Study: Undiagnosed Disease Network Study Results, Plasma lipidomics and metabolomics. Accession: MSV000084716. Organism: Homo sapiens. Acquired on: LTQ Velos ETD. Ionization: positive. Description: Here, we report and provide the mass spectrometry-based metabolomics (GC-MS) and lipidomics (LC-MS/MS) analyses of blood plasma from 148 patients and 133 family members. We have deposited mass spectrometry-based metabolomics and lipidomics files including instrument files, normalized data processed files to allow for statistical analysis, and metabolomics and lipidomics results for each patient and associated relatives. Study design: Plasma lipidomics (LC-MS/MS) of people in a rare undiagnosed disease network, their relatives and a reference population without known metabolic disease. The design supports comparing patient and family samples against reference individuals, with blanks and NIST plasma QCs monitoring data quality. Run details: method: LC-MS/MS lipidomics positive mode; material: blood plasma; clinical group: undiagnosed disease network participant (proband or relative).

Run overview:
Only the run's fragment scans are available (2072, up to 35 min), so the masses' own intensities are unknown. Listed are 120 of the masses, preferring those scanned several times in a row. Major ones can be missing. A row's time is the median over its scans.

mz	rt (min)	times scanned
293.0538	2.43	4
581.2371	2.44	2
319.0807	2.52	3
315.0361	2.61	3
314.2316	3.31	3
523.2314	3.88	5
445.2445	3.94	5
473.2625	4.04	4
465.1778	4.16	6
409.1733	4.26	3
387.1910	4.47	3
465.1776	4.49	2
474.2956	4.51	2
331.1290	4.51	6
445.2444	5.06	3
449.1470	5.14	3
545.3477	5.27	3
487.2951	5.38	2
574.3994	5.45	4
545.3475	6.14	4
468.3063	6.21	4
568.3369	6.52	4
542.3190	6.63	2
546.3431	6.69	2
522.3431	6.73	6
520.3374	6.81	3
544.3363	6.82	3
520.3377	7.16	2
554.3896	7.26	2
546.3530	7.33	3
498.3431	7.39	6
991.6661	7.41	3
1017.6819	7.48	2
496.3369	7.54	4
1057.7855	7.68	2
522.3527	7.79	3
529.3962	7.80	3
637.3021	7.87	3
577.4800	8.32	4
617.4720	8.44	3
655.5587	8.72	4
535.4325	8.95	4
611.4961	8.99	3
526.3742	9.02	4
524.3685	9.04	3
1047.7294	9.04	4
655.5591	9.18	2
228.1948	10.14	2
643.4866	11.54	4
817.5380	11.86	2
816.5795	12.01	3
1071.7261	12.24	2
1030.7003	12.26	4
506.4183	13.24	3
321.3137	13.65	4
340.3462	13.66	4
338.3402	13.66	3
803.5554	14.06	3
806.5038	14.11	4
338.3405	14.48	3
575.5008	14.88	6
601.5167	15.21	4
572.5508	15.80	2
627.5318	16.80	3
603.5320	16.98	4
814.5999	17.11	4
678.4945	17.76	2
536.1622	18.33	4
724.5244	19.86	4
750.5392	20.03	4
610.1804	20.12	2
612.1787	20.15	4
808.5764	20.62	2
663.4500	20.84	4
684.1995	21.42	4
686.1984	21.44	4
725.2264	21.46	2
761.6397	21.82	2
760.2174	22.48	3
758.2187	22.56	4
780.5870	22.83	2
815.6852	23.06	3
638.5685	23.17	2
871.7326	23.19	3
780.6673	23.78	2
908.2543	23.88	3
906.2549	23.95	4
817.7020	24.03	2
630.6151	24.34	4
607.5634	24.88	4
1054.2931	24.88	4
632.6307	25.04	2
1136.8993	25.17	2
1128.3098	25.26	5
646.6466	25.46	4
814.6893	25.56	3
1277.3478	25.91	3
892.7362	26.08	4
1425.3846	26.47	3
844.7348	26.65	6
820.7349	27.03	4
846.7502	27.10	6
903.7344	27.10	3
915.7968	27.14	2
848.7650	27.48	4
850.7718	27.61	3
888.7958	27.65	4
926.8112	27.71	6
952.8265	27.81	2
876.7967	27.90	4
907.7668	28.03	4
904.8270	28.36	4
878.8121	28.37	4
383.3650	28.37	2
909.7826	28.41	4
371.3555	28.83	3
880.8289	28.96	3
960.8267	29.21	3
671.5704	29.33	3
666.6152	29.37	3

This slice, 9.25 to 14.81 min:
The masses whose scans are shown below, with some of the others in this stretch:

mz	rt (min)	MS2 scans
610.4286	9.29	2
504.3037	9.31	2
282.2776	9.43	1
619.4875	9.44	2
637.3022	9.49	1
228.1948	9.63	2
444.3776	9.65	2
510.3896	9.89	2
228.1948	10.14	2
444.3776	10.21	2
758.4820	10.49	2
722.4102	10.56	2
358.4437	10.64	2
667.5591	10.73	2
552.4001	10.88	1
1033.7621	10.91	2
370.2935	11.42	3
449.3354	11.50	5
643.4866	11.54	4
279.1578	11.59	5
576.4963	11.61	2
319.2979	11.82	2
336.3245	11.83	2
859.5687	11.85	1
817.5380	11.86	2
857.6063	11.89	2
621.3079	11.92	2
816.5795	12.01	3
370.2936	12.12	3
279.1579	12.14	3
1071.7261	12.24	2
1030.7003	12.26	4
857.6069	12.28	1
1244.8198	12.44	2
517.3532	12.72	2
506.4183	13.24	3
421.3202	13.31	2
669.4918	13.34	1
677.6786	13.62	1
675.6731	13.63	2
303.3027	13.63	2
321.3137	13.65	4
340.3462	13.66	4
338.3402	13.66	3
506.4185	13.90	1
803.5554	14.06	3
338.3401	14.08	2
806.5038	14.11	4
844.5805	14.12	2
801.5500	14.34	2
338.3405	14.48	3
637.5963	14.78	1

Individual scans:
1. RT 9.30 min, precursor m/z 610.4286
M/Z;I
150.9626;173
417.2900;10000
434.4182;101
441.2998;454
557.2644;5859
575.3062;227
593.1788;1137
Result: Ion formula C34H60NO8+; adduct and structure open. A better scan would help confirm this.

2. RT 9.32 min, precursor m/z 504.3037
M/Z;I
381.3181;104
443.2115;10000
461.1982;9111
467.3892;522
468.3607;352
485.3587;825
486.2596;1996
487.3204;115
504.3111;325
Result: Ion formula C23H48NNaO7P+; adduct and structure open. A better scan would help confirm this. Some main peaks are unassigned, so the spectrum may be mixed.

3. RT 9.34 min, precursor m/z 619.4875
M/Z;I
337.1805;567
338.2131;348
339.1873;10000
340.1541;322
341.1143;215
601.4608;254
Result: Tentative composition C36H68NaO6+. A better scan would help confirm this. Some main peaks are unassigned, so the spectrum may be mixed.

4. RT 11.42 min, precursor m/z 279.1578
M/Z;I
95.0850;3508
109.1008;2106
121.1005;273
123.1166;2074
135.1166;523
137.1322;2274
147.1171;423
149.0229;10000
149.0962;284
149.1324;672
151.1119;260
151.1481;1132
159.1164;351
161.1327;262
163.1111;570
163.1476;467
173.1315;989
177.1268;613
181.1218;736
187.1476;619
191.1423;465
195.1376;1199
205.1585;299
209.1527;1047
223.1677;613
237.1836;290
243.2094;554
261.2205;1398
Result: Fragment formulas: 149.0229 C8H5O3+, 95.0850 C7H11+. Likely formula C16H22O4 ([M+H]+, ion C16H23O4+). (p = 0.98) Likely class: Benzene and substituted derivatives.

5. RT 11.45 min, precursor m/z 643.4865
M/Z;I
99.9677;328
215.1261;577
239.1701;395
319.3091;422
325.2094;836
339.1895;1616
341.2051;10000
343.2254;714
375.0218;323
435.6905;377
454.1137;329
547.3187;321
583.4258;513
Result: Tentative composition C35H67N2O8+. Another ion of the same compound would help confirm this. (p = 0.51)

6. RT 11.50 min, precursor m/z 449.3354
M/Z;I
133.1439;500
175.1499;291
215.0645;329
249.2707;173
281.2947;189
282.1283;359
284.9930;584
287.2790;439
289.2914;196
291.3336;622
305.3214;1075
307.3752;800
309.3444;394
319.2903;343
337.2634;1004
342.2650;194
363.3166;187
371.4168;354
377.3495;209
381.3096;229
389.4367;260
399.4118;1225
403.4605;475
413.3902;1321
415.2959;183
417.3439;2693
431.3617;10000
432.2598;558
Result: Tentative composition C26H45N2O4+. A better scan would help confirm this. Some main peaks are unassigned, so the spectrum may be mixed.

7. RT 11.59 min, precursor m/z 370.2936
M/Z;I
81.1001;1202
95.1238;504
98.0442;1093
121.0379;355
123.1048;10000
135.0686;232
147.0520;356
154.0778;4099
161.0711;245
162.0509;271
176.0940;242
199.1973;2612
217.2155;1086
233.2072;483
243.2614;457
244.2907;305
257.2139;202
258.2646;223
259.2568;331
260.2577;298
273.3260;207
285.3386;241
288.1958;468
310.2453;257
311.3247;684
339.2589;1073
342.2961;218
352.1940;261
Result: Tentative composition C21H40NO4+. A better scan would help confirm this. (p = 0.74)

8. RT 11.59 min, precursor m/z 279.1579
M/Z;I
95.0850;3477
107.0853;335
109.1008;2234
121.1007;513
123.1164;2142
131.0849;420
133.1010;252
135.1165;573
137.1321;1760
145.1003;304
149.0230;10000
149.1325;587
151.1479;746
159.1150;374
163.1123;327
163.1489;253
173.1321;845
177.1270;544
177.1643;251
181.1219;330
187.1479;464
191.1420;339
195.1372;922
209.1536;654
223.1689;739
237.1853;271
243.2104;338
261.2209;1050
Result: Ion formula C16H23O4+; adduct and structure open. A better scan would help confirm this. (p = 0.97).
Candidates for C16H22O4 [M+H]+, with the chance of each:
- Dibutyl phthalate, CCCCOC(=O)c1ccccc1C(=O)OCCCC 16%
- something else 84%

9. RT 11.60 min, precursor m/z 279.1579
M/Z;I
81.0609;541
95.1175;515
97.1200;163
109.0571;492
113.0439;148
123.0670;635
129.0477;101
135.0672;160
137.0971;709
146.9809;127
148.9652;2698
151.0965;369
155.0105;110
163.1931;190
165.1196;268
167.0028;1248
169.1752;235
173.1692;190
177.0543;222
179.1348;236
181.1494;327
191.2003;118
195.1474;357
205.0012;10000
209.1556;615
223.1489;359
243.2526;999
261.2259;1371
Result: Ion formula C16H23O4+; adduct and structure open. A better scan would help confirm this. Some main peaks are unassigned, so the spectrum may be mixed.

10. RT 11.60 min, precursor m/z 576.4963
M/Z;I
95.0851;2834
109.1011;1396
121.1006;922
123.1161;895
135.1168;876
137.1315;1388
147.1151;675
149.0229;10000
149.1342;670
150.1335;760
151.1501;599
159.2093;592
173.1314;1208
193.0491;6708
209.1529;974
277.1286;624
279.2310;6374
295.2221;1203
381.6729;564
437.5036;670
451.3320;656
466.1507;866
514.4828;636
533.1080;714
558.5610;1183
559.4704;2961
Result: Fragments: 559.4704 C36H63O4+, 279.2310 C18H31O2+, 193.0491 C10H9O4+, 149.0229 C8H5O3+, 109.1011 C8H13+, 95.0851 C7H11+. Tentative composition C36H66NO4+. (p = 0.75).
Candidates for C36H62O4 [M+NH4]+, with the chance of each:
- FAHFA 18:2/18:2, CCCCCC=CCC=CCCCCCCCC(=O)OC(C=CCC=CCCCCC)CCCCCCC(=O)O 6%
- CCCCCC=CCC=CCCCCCCCC(=O)OC(CC=CCC=CCCCCCCCC(=O)O)CCC 4%
- something else 90%

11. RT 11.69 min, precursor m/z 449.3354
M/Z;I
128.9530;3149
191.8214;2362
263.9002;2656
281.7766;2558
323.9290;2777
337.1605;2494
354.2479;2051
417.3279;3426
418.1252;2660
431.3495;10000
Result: Tentative composition C26H45N2O4+. A better scan would help confirm this.

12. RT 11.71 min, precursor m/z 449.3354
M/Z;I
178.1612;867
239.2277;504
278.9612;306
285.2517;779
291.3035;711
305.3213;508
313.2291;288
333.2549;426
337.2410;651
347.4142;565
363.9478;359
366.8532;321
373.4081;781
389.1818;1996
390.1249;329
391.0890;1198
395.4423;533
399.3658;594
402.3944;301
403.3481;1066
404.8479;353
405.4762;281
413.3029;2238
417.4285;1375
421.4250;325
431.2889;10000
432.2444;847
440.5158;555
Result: Ion formula C26H45N2O4+; adduct and structure open. A better scan would help confirm this. Some main peaks are unassigned, so the spectrum may be mixed.

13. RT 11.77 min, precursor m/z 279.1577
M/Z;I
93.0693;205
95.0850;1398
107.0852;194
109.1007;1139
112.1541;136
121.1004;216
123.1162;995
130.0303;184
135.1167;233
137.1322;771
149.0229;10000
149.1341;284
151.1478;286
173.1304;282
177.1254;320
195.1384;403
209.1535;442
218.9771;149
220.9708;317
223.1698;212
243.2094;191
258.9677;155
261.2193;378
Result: Likely formula C16H22O4 ([M+H]+, ion C16H23O4+). (p = 0.95) Likely class: Benzene and substituted derivatives.

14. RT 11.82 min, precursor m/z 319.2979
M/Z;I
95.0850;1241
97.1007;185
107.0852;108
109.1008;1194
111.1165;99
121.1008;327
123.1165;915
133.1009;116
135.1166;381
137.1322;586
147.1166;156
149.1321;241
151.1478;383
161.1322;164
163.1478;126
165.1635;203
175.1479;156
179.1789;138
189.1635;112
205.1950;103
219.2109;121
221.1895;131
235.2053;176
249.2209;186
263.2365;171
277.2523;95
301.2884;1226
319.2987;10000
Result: Fragments: 301.2884 C22H37+, 123.1165 C9H15+, 109.1008 C8H13+, 95.0850 C7H11+. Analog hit: FA 18:2 | [M+H-H2O]+ | delta +56.0626 | +C4H8. That gives C22H39O+. Most simply C4H8 more (longer chain), position undetermined. The formula is firmer than the structure.

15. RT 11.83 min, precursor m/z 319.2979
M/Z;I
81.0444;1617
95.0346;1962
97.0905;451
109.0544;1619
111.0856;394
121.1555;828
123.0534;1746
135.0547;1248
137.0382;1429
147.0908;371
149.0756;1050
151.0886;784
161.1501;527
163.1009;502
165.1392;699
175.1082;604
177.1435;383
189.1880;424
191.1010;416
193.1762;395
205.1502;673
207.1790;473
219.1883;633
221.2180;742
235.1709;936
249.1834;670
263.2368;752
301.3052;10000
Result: Ion formula C22H39O+; adduct and structure open. A better scan would help confirm this. Some main peaks are unassigned, so the spectrum may be mixed.

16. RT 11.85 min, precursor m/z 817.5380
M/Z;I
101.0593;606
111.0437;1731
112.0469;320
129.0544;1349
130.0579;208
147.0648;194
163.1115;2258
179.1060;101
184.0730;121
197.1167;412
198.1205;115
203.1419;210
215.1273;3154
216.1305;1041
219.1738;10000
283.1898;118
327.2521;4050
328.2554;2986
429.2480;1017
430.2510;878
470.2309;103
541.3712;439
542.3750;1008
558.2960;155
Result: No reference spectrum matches. No confident formula. By mass alone: 163.1115 C11H15O+, 129.0544 C6H9O3+, 111.0437 C6H7O2+, 101.0593 C5H9O2+.

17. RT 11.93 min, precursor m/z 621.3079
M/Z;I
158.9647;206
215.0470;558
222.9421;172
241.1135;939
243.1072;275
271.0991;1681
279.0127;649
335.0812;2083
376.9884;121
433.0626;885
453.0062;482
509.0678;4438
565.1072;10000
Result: Ion formula C33H51O7P2+; adduct and structure open. A better scan would help confirm this. Some main peaks are unassigned, so the spectrum may be mixed.

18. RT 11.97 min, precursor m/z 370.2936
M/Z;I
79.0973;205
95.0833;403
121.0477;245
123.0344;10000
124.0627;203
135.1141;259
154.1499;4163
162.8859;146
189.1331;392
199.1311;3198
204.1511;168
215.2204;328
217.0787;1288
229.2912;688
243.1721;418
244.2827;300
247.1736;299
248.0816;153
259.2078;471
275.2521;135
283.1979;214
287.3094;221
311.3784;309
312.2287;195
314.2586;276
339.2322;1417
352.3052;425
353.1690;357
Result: Tentative composition C21H40NO4+. A better scan would help confirm this. Some main peaks are unassigned, so the spectrum may be mixed.

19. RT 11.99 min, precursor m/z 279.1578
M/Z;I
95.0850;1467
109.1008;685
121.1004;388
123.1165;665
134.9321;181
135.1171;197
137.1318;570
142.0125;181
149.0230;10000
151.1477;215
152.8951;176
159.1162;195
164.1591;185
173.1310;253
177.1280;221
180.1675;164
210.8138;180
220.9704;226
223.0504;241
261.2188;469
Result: Tentatively Dibutyl phthalate, CCCCOC(=O)c1ccccc1C(=O)OCCCC or a related isomer (C16H22O4, [M+H]+). (p = 0.50) Likely class: Benzene and substituted derivatives.

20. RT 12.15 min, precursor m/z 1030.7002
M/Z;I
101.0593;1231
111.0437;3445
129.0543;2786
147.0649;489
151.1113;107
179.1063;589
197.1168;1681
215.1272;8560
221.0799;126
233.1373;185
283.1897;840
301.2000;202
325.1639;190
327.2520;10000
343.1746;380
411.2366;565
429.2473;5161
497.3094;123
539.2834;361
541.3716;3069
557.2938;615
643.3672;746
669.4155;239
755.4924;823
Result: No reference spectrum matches. No confident formula. By mass alone: 129.0543 C6H9O3+, 111.0437 C6H7O2+.

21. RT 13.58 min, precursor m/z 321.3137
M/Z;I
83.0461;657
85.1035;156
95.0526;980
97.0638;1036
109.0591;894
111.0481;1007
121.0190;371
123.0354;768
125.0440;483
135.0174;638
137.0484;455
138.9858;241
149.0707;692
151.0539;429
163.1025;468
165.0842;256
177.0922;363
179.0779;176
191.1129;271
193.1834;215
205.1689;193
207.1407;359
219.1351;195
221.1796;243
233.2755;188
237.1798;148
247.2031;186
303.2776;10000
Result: Ion formula C22H41O+; adduct and structure open. A better scan would help confirm this. Some main peaks are unassigned, so the spectrum may be mixed.

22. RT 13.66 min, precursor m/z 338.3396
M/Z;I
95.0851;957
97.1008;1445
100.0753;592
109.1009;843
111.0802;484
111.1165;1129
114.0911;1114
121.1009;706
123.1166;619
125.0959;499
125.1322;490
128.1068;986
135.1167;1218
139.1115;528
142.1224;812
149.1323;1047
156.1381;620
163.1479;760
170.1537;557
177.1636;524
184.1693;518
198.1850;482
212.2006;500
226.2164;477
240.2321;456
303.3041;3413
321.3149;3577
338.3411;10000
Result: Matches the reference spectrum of FA 22:1 amide: C22H43NO, ion [M+H]+. The chain is known only by its carbons and double bonds.

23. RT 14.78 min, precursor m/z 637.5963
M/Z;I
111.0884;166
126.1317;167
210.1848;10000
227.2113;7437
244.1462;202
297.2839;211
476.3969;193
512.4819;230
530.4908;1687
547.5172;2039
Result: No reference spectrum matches. Candidate ion formulas, none certain: C38H77N4O3+, score 0.09.

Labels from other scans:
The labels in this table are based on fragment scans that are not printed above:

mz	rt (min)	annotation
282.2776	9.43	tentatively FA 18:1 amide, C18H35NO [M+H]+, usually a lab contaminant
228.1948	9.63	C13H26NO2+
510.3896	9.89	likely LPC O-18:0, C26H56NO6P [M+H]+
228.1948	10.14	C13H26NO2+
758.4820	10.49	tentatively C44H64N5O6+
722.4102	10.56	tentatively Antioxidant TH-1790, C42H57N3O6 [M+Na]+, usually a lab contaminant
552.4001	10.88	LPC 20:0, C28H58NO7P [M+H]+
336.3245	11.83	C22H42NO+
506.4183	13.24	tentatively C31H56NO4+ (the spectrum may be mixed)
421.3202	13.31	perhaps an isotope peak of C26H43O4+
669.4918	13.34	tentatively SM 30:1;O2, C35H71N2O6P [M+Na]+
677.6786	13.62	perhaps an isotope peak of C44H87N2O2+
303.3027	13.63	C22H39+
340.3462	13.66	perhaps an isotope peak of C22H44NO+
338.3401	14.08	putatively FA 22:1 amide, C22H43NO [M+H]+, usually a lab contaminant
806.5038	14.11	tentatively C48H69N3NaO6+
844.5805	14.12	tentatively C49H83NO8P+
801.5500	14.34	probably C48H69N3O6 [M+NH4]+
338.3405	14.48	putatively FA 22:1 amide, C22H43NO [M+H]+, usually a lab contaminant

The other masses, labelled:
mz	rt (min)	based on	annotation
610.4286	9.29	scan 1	probably C34H60NO8+
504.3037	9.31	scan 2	probably C23H48NNaO7P+ (the spectrum may be mixed)
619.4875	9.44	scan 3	tentatively C36H68NaO6+ (the spectrum may be mixed)
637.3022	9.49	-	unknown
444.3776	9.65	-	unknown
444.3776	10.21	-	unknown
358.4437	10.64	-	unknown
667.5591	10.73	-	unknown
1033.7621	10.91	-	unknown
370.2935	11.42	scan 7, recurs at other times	tentatively C21H40NO4+ (perhaps background, or a peak's tail)
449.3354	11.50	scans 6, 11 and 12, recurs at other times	tentatively C26H45N2O4+ (the spectrum may be mixed) (perhaps background, or a peak's tail)
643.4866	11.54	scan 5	tentatively C35H67N2O8+
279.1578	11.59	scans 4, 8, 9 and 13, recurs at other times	probably C16H22O4 [M+H]+ (perhaps background, or a peak's tail)
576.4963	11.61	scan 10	tentatively C36H66NO4+
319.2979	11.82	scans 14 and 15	C22H39O+
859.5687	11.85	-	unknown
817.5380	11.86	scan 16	unknown
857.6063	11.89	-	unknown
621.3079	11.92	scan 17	probably C33H51O7P2+ (the spectrum may be mixed)
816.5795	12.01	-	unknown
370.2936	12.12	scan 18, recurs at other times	tentatively C21H40NO4+ (the spectrum may be mixed) (perhaps background, or a peak's tail)
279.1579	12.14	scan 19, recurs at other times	tentatively Dibutyl phthalate or an isomer, C16H22O4 [M+H]+, usually a lab contaminant (perhaps background, or a peak's tail)
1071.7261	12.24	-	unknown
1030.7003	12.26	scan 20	unknown
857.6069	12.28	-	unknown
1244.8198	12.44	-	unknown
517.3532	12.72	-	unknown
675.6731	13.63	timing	probably [2M+H]+ of the molecule that gives 338.3402 (putatively FA 22:1 amide), usually a lab contaminant
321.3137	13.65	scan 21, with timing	probably [M+H-NH3]+ of the molecule that gives 338.3402 (putatively FA 22:1 amide), usually a lab contaminant
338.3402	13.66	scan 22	putatively FA 22:1 amide, C22H43NO [M+H]+, usually a lab contaminant
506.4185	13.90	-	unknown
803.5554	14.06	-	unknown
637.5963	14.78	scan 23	unknown

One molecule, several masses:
- At 13.66 min, 3 masses probably come from one molecule, putatively FA 22:1 amide (C22H43NO), usually a lab contaminant: 338.3402 [M+H]+, 675.6731 [2M+H]+ and 321.3137 [M+H-NH3]+.